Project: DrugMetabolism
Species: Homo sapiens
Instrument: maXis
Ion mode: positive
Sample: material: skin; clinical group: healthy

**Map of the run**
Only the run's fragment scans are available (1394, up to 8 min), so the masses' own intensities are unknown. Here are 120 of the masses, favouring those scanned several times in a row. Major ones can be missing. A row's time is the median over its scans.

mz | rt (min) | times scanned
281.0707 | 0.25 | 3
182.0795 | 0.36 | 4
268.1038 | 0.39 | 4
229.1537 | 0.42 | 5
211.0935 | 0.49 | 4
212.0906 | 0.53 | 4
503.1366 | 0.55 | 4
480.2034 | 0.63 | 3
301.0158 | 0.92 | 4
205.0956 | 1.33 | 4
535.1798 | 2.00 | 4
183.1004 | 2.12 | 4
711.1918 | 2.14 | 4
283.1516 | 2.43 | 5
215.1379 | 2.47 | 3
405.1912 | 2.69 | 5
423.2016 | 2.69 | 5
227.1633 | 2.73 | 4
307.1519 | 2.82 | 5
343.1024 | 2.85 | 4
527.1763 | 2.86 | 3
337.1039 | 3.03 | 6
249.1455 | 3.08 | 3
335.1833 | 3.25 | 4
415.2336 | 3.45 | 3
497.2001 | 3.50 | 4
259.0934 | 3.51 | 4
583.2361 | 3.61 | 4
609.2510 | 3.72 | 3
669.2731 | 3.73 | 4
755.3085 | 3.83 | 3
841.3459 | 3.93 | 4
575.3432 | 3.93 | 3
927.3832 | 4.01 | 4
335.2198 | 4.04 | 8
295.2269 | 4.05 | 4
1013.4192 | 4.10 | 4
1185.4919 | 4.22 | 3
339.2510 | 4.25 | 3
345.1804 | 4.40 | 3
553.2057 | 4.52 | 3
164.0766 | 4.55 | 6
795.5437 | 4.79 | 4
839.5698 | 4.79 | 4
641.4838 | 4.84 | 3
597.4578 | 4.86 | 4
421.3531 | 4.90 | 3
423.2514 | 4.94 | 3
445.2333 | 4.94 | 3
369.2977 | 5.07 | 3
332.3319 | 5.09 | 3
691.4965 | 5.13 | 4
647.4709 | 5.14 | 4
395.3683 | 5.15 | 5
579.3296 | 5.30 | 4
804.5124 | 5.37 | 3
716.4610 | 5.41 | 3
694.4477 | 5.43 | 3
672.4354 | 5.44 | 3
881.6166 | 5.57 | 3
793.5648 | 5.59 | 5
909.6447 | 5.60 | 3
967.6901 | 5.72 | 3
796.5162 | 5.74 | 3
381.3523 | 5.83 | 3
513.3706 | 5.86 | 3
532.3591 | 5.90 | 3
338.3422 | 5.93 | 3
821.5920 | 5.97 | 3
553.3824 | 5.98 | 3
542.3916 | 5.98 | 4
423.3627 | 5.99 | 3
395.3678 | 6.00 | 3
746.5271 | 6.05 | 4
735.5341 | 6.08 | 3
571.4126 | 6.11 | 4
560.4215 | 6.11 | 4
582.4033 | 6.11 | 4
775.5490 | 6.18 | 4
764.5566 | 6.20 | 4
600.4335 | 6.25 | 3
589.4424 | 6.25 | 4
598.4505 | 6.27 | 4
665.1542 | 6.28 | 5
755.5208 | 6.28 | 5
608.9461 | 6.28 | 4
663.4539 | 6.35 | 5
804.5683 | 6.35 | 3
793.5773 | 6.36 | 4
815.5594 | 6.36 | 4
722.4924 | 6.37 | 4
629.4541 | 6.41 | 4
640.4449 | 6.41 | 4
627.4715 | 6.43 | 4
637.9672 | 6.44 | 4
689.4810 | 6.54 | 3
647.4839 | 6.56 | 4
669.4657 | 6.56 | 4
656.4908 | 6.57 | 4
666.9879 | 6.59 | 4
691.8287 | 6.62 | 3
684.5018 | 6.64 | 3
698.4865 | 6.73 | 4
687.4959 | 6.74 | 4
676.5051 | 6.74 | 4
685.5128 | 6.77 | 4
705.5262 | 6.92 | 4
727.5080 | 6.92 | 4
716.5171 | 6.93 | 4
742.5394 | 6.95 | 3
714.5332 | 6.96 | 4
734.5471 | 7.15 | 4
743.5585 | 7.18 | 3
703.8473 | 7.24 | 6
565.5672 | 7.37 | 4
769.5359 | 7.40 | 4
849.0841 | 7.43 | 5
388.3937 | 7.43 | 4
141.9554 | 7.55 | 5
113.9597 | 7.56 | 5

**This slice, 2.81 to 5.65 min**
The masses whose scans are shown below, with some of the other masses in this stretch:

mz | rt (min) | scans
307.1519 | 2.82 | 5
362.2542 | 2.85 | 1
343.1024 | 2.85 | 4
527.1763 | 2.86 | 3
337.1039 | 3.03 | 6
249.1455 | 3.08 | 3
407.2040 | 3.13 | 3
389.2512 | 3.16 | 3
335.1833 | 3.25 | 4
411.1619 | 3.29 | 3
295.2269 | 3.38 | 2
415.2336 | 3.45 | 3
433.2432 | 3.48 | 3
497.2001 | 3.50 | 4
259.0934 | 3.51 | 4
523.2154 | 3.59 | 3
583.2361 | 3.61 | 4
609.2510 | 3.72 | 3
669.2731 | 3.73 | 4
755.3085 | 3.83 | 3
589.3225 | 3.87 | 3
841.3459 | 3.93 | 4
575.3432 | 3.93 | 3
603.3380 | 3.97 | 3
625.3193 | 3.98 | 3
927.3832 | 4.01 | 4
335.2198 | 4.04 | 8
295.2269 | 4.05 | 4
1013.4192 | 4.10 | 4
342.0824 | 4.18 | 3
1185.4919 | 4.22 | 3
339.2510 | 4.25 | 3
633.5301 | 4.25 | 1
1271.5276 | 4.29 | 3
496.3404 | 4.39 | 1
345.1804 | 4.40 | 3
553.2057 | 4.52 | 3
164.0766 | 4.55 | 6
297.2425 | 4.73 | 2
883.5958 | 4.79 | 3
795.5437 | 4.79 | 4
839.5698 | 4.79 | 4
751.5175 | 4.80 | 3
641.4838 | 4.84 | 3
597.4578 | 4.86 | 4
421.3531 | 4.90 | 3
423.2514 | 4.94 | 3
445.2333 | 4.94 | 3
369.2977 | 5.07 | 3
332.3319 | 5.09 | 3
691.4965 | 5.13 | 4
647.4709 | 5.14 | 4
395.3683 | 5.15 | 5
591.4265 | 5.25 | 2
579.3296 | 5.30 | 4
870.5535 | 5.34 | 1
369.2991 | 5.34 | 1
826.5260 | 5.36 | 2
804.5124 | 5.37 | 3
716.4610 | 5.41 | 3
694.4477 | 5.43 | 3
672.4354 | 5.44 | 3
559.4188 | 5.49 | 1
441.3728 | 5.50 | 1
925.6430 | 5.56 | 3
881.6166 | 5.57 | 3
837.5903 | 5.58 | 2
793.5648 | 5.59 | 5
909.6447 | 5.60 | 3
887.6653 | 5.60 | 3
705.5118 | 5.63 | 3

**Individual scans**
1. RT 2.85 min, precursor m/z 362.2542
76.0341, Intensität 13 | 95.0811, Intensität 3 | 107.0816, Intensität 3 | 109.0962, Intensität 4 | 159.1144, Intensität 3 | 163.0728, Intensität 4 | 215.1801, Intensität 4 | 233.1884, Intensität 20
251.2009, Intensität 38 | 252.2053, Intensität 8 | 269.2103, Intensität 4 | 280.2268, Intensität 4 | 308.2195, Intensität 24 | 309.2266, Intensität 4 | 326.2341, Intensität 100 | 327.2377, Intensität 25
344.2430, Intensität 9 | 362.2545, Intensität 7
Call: C18H36NO6+; most likely C18H35NO6 as [M+H]+. No structure assigned. Class: Carboxylic acids and derivatives.
Peak formulas, by exact mass: 233.1884 = C16H25O+ | 251.2009 = C16H27O2+ | 269.2103 = C16H29O3+ (loss of C2H7NO3) | 280.2268 = C17H30NO2+ | 308.2195 = C18H30NO3+ (loss of 3 H2O) | 326.2341 = C18H32NO4+ (loss of 2 H2O) | 344.2430 = C18H34NO5+ (loss of H2O) | 362.2545 = C18H36NO6+ (precursor)
Chance of each structure for C18H35NO6 [M+H]+: O=C(O)CNC(=O)CCCCCCCC(O)C(O)CCCCCCO (in silico): 0.17 | none of these: 0.83

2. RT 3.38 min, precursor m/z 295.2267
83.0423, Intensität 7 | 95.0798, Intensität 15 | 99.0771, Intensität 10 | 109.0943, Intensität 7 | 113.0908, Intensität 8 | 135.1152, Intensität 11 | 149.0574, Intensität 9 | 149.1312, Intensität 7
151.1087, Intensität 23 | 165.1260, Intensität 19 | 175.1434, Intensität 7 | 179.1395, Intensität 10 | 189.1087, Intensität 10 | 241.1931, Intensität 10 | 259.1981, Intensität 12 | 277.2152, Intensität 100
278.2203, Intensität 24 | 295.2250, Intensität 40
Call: The ion is C18H31O3+.
Peak formulas, by exact mass: 135.1152 = C10H15+ (loss of C8H16O3) | 149.0574 = C9H9O2+ | 149.1312 = C11H17+ (loss of C7H14O3) | 165.1260 = C11H17O+ (loss of C7H14O2) | 241.1931 = C18H25+ (loss of 3 H2O) | 277.2152 = C18H29O2+ (loss of H2O) | 295.2250 = C18H31O3+ (precursor)

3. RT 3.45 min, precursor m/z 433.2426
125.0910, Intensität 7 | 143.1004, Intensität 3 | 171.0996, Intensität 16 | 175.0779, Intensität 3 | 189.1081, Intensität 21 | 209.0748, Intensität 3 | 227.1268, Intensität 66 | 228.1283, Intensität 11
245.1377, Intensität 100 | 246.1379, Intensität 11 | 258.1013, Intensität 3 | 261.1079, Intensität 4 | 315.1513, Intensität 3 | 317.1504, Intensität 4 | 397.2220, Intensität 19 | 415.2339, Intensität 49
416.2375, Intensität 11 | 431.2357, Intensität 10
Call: Ion formula probably C21H37O9+.
Peak formulas, by exact mass: 171.0996 = C9H15O3+ | 227.1268 = C12H19O4+ | 245.1377 = C12H21O5+ (loss of C9H16O4) | 397.2220 = C21H33O7+ (loss of 2 H2O) | 415.2339 = C21H35O8+ (loss of H2O)

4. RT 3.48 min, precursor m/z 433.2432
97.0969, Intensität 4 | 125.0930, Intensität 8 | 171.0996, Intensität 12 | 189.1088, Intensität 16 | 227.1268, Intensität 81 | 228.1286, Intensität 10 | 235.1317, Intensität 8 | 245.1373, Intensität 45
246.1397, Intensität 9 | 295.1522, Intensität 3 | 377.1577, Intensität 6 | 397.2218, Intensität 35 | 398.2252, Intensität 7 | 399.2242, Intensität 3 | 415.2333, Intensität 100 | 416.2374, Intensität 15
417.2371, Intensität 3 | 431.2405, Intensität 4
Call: Ion formula probably C21H37O9+.
Peak formulas, by exact mass: 171.0996 = C9H15O3+ | 227.1268 = C12H19O4+ | 235.1317 = C14H19O3+ | 245.1373 = C12H21O5+ (loss of C9H16O4) | 397.2218 = C21H33O7+ (loss of 2 H2O) | 415.2333 = C21H35O8+ (loss of H2O)

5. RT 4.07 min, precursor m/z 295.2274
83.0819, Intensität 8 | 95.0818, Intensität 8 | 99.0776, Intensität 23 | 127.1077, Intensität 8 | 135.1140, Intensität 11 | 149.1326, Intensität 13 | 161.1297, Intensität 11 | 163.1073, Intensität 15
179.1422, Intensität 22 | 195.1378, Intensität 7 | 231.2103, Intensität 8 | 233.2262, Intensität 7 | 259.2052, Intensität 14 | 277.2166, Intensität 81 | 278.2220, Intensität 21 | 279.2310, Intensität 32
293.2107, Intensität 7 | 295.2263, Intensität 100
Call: The ion is C18H31O3+.
Peak formulas, by exact mass: 149.1326 = C11H17+ (loss of C7H14O3) | 179.1422 = C12H19O+ (loss of C6H12O2) | 195.1378 = C12H19O2+ (loss of C6H12O) | 231.2103 = C17H27+ (loss of CH2O2 + H2O) | 233.2262 = C17H29+ (loss of CH2O3) | 259.2052 = C18H27O+ (loss of 2 H2O) | 277.2166 = C18H29O2+ (loss of H2O) | 295.2263 = C18H31O3+ (precursor)

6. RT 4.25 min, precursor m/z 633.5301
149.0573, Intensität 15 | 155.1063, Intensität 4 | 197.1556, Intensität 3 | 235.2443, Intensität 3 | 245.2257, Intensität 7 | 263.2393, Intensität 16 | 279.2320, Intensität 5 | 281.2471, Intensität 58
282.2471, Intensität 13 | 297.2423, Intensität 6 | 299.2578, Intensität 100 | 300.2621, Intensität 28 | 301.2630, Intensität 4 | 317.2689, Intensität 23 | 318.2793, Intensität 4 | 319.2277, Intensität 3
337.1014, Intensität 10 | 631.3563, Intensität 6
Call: The ion is C36H73O8+.
Peak formulas, by exact mass: 149.0573 = C9H9O2+ | 245.2257 = C18H29+ | 279.2320 = C18H31O2+ | 281.2471 = C18H33O2+ | 297.2423 = C18H33O3+ | 299.2578 = C18H35O3+ | 317.2689 = C18H37O4+

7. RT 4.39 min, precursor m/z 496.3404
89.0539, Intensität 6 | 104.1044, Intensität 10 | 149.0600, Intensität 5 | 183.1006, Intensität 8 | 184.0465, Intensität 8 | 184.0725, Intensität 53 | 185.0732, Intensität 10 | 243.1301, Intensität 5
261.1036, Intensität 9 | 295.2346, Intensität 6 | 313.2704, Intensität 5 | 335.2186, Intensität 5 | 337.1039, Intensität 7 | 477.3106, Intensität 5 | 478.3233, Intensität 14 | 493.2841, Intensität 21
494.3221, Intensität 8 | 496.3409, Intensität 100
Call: The ion is C24H51NO7P+. Class: Glycerophospholipids.
Peak formulas, by exact mass: 149.0600 = C9H9O2+ | 183.1006 = C10H15O3+ | 184.0725 = C5H15NO4P+ | 313.2704 = C19H37O3+ (loss of C5H14NO4P) | 478.3233 = C24H49NO6P+ (loss of H2O) | 496.3409 = C24H51NO7P+ (precursor)

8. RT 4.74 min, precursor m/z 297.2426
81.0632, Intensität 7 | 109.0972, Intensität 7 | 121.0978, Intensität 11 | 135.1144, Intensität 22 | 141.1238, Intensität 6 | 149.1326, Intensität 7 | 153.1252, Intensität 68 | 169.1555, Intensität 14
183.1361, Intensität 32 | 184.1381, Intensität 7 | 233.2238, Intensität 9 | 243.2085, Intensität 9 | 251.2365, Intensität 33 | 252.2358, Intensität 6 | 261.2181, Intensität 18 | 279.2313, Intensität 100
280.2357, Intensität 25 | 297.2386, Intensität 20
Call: C18H33O3+; most likely C18H32O3 as [M+H]+. No structure assigned.
Peak formulas, by exact mass: 149.1326 = C11H17+ (loss of C7H16O3) | 153.1252 = C10H17O+ (loss of C8H16O2) | 183.1361 = C11H19O2+ (loss of C7H14O) | 233.2238 = C17H29+ (loss of CH2O2 + H2O) | 243.2085 = C18H27+ (loss of 3 H2O) | 251.2365 = C17H31O+ (loss of CH2O2) | 261.2181 = C18H29O+ (loss of 2 H2O) | 279.2313 = C18H31O2+ (loss of H2O) | 297.2386 = C18H33O3+ (precursor)

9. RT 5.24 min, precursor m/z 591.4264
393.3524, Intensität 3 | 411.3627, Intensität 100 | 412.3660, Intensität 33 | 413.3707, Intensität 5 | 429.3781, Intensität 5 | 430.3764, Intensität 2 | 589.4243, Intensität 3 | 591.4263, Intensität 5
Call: C35H59O7+; most likely C35H58O7 as [M+H]+. No structure assigned.
Peak formulas, by exact mass: 411.3627 = C29H47O+ (loss of C6H12O6)
Chance of each structure for C35H58O7 [M+H]+: CCC(CCC(C)C1CCC2C3C(=O)C=C4CC(OC5OC(CO)C(O)C(O)C5O)CCC4(C)C3CCC12C)C(C)C: 0.47 | none of these: 0.53

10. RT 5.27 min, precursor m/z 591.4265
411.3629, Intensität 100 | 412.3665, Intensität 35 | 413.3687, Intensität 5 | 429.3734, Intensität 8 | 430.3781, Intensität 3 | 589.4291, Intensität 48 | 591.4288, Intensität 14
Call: C35H59O7+; most likely C35H58O7 as [M+H]+. No structure assigned.
Peak formulas, by exact mass: 411.3629 = C29H47O+ (loss of C6H12O6) | 429.3734 = C29H49O2+ (loss of C6H10O5) | 591.4288 = C35H59O7+ (precursor)
Chance of each structure for C35H58O7 [M+H]+: CCC(CCC(C)C1CCC2C3C(=O)C=C4CC(OC5OC(CO)C(O)C(O)C5O)CCC4(C)C3CCC12C)C(C)C: 0.47 | none of these: 0.53

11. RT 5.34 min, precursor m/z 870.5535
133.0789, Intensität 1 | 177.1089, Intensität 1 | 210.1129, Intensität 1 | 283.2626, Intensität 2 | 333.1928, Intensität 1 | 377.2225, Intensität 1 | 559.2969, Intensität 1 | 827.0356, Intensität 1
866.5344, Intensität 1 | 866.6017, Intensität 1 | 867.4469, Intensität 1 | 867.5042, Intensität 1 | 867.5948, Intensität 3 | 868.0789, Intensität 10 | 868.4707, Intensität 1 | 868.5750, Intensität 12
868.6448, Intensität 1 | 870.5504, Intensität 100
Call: Ion formula probably C40H88NO14S2+. Another ion of the same compound would help confirm this.

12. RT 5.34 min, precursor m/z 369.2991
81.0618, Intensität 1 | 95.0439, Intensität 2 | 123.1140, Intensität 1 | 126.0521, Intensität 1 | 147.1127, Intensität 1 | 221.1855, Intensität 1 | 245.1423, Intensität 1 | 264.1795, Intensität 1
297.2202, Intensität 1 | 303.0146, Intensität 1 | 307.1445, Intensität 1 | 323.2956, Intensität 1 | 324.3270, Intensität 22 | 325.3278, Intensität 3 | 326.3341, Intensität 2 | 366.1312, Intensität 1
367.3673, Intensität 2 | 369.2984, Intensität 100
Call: Ion formula probably C20H42NaO4+. Another ion of the same compound would help confirm this.

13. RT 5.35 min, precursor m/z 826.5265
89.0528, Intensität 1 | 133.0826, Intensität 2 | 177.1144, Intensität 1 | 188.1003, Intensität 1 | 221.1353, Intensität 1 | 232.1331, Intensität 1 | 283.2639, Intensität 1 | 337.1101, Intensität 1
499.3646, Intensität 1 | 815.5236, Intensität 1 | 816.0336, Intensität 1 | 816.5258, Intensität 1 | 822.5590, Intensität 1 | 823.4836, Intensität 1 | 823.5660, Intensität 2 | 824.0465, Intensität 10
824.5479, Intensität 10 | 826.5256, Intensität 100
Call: The ion is C46H78NNaO8P+. Another ion of the same compound would help confirm this.

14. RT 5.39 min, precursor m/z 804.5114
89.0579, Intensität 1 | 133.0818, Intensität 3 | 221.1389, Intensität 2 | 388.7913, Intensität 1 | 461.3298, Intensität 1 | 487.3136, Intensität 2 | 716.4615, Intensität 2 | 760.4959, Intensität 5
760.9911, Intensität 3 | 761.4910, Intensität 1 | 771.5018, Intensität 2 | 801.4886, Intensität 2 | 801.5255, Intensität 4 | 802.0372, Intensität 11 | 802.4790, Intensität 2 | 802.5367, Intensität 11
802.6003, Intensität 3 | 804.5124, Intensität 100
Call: By mass alone: 89.0579 C4H9O2+.

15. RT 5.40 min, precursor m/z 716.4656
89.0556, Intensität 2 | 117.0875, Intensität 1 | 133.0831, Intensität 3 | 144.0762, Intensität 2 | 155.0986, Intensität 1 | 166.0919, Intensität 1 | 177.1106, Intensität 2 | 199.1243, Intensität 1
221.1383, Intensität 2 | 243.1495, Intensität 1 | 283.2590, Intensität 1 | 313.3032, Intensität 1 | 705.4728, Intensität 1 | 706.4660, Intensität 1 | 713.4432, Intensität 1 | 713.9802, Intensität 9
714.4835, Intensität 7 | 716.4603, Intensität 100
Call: Ion formula probably C34H70NO12S+. This scan alone may not settle the call.

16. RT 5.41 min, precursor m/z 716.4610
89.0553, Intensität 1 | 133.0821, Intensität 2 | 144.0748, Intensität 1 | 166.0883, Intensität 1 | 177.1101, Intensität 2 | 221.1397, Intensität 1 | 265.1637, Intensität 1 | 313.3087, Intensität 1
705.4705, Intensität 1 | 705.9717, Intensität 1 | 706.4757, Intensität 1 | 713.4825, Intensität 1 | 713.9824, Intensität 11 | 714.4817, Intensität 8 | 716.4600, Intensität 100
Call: Ion formula probably C34H70NO12S+. This scan alone may not settle the call.

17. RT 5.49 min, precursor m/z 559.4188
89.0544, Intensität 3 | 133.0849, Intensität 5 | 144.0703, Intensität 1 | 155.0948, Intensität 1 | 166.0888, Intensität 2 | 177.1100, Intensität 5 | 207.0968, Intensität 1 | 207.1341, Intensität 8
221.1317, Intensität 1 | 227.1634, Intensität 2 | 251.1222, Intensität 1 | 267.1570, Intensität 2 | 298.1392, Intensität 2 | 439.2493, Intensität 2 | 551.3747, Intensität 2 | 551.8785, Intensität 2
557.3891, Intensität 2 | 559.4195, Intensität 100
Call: C29H60NaO8+; most likely C29H60O8 as [M+Na]+. No structure assigned. Class: Organooxygen compounds. Another ion of the same compound would help confirm this.
Peak formulas, by exact mass: 227.1634 = C13H23O3+ | 559.4195 = C29H60NaO8+ (precursor)

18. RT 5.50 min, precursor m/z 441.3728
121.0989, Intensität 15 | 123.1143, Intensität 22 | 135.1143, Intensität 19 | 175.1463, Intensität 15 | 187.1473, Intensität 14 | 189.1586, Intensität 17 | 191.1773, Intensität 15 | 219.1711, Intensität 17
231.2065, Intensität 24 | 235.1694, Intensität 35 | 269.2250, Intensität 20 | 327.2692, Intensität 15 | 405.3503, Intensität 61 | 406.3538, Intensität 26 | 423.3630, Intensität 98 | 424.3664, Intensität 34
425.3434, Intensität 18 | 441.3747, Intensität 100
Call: The ion is C30H49O2+.
Peak formulas, by exact mass: 175.1463 = C13H19+ | 187.1473 = C14H19+ | 191.1773 = C14H23+ | 219.1711 = C15H23O+ | 235.1694 = C15H23O2+ | 269.2250 = C20H29+ (loss of C10H20O2) | 327.2692 = C23H35O+ (loss of C7H14O) | 405.3503 = C30H45+ (loss of 2 H2O) | 423.3630 = C30H47O+ (loss of H2O) | 425.3434 = C29H45O2+ (loss of CH4) | 441.3747 = C30H49O2+ (precursor)

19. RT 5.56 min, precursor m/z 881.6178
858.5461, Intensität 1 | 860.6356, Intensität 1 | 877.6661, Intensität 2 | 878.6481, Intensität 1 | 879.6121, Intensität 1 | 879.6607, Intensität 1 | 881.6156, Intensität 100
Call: Ion formula probably C44H90NaO15+. Another ion of the same compound would help confirm this.

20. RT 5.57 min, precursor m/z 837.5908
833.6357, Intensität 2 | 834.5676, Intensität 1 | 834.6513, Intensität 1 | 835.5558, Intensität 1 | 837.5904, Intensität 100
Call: Ion formula probably C42H86NaO14+. Another ion of the same compound would help confirm this.

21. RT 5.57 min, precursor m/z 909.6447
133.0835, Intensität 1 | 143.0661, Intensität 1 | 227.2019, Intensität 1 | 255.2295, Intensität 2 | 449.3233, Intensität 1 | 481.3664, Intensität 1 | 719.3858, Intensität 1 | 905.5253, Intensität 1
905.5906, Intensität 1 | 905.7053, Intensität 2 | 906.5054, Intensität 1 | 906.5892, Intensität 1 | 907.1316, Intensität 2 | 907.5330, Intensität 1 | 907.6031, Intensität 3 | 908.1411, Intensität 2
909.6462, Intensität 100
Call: Ion formula probably C46H94NaO15+. Another ion of the same compound would help confirm this.

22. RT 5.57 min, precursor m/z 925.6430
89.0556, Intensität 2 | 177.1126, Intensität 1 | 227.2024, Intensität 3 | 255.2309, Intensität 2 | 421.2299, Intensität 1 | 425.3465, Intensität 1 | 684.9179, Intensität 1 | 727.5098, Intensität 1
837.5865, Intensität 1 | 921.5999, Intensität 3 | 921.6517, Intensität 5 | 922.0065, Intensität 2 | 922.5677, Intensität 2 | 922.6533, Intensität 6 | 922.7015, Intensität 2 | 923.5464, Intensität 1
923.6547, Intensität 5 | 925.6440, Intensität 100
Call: Ion formula probably C46H94NaO16+. Another ion of the same compound would help confirm this.

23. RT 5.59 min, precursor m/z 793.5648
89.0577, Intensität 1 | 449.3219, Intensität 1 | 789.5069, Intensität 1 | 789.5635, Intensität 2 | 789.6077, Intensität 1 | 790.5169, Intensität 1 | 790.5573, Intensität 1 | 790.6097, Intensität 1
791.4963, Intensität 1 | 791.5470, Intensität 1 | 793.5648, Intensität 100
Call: The ion is C40H82NaO13+. Another ion of the same compound would help confirm this.

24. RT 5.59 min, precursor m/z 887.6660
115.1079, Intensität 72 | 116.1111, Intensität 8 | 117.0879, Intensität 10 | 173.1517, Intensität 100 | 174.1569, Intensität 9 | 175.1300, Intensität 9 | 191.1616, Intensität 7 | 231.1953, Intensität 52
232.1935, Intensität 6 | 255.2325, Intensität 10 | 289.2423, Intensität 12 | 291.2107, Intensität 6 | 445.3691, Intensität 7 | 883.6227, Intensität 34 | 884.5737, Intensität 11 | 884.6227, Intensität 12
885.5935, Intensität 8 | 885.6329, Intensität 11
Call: Ion formula probably C46H95O15+.

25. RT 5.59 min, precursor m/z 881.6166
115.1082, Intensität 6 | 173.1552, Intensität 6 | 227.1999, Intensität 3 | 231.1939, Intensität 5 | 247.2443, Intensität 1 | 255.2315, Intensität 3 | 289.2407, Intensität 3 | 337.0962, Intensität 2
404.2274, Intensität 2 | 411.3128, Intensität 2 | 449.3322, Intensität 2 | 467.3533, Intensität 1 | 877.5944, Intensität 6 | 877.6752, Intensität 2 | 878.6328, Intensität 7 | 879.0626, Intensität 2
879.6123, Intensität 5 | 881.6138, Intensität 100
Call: Ion formula probably C44H90NaO15+. Another ion of the same compound would help confirm this.

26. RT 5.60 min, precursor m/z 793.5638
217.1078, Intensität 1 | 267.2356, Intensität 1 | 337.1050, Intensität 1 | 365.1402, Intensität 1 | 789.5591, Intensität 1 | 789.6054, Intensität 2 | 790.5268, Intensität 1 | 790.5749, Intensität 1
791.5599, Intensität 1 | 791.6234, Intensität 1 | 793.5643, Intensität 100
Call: The ion is C40H82NaO13+. Another ion of the same compound would help confirm this.

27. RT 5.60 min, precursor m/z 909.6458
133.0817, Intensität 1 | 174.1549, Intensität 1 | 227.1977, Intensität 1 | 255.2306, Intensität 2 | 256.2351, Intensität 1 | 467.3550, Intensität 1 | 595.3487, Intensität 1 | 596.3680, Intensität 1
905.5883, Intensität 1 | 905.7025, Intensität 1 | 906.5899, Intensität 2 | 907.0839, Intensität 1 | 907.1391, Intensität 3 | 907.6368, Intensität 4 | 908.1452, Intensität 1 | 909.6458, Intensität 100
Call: Ion formula probably C46H94NaO15+. Another ion of the same compound would help confirm this.

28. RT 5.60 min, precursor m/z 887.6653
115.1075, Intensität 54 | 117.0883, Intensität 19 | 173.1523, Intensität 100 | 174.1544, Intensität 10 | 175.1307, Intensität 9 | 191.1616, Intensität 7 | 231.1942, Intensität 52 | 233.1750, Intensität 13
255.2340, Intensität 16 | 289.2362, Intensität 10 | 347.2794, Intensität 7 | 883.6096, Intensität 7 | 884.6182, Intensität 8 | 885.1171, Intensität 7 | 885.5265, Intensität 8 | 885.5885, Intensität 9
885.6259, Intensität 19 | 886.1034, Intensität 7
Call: Ion formula probably C46H95O15+. Class: Organooxygen compounds. This scan alone may not settle the call.
Peak formulas, by exact mass: 173.1523 = C10H21O2+ | 175.1307 = C9H19O3+ | 191.1616 = C10H23O3+ | 231.1942 = C13H27O3+ | 233.1750 = C12H25O4+ | 289.2362 = C16H33O4+ | 347.2794 = C19H39O5+
Chance of each structure for C46H94O15 [M+H]+: CCCCOCC(C)OCC(C)OCC(C)OCC(C)OCC(C)OCC(C)OCC(C)OCC(C)OCC(C)OCC(C)OCC(C)OCC(C)OCC(C)OCC(C)O: 0.20 | CCCCOC(C)COC(C)COC(C)COC(C)COC(C)COC(C)COC(C)COC(C)COC(C)COC(C)COC(C)COC(C)COC(C)COC(C)CO: 0.17 | none of these: 0.63

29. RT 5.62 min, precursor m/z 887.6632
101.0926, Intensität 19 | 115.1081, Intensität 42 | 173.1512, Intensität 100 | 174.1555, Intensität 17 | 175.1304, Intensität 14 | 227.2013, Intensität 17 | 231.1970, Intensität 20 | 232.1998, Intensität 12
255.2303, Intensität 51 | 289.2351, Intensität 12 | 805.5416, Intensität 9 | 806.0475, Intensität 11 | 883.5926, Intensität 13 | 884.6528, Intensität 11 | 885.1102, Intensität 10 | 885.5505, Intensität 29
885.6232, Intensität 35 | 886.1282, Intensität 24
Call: Ion formula probably C46H95O15+. This scan alone may not settle the call.

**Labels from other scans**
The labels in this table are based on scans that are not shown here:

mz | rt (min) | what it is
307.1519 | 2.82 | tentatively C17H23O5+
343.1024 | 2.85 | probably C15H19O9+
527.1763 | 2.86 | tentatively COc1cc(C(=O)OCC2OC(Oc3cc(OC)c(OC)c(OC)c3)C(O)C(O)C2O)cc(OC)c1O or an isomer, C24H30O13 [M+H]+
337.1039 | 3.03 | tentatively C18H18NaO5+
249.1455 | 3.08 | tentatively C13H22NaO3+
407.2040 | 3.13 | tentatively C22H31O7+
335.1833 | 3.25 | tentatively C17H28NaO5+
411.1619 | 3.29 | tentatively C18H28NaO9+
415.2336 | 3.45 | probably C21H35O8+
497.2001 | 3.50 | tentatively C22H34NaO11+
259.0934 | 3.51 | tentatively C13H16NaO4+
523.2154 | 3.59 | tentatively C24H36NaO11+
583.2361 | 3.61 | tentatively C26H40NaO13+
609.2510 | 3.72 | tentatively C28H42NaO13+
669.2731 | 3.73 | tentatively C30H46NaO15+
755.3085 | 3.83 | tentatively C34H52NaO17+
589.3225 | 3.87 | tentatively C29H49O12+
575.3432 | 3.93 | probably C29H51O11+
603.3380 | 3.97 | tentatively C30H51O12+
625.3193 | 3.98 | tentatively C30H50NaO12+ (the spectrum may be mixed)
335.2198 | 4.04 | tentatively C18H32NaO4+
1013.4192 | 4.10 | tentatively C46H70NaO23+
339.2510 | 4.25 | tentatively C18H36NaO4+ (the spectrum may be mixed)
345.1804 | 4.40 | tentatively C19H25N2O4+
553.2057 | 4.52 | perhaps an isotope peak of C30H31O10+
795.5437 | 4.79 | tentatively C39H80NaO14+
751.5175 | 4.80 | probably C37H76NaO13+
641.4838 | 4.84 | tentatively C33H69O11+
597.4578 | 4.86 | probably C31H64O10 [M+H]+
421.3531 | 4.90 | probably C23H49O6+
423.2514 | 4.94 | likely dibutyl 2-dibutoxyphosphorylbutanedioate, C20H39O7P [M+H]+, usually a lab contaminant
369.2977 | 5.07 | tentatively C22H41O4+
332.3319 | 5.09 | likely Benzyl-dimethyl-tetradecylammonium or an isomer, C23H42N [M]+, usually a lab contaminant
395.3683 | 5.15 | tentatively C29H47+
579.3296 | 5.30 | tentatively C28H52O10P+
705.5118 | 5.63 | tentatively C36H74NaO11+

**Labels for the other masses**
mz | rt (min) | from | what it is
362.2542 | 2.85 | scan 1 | probably C18H35NO6 [M+H]+
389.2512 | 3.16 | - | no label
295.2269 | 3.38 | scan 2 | C18H31O3+
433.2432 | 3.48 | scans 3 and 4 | tentatively C21H37O9+
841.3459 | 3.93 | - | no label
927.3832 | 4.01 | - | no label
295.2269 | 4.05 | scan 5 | C18H31O3+
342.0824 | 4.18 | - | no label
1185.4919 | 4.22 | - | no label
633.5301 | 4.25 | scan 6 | C36H73O8+
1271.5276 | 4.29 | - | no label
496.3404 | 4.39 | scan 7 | C24H51NO7P+
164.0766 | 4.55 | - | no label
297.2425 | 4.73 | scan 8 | probably C18H32O3 [M+H]+
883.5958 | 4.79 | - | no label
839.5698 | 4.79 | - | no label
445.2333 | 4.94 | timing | probably [M+Na]+ of the molecule that gives 423.2514 (likely dibutyl 2-dibutoxyphosphorylbutanedioate), usually a lab contaminant
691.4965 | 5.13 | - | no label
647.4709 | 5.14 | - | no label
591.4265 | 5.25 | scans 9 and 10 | probably C35H58O7 [M+H]+
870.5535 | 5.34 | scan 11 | tentatively C40H88NO14S2+, in a PEG-type series, so probably a contaminant
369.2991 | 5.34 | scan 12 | tentatively C20H42NaO4+
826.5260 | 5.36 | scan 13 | probably C46H78NNaO8P+, in a PEG-type series, so probably a contaminant
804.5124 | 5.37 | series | probably an ethoxylated polymer, one of a series with steps of C2H4O
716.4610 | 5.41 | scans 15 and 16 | tentatively C34H70NO12S+, in a PEG-type series, so probably a contaminant
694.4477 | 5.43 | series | probably an ethoxylated polymer, one of a series with steps of C2H4O
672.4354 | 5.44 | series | probably an ethoxylated polymer, one of a series with steps of C2H4O
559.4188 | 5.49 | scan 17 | probably C29H60O8 [M+Na]+
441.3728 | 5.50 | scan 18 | C30H49O2+
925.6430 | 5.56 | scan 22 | tentatively C46H94NaO16+
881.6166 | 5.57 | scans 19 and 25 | tentatively C44H90NaO15+
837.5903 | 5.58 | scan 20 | tentatively C42H86NaO14+
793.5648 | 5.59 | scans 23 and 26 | probably C40H82NaO13+
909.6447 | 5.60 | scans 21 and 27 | tentatively C46H94NaO15+
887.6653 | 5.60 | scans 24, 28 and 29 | tentatively C46H95O15+

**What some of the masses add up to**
- At 4.94 min, 2 masses probably come from one molecule, likely dibutyl 2-dibutoxyphosphorylbutanedioate (C20H39O7P), usually a lab contaminant: 423.2514 [M+H]+ and 445.2333 [M+Na]+.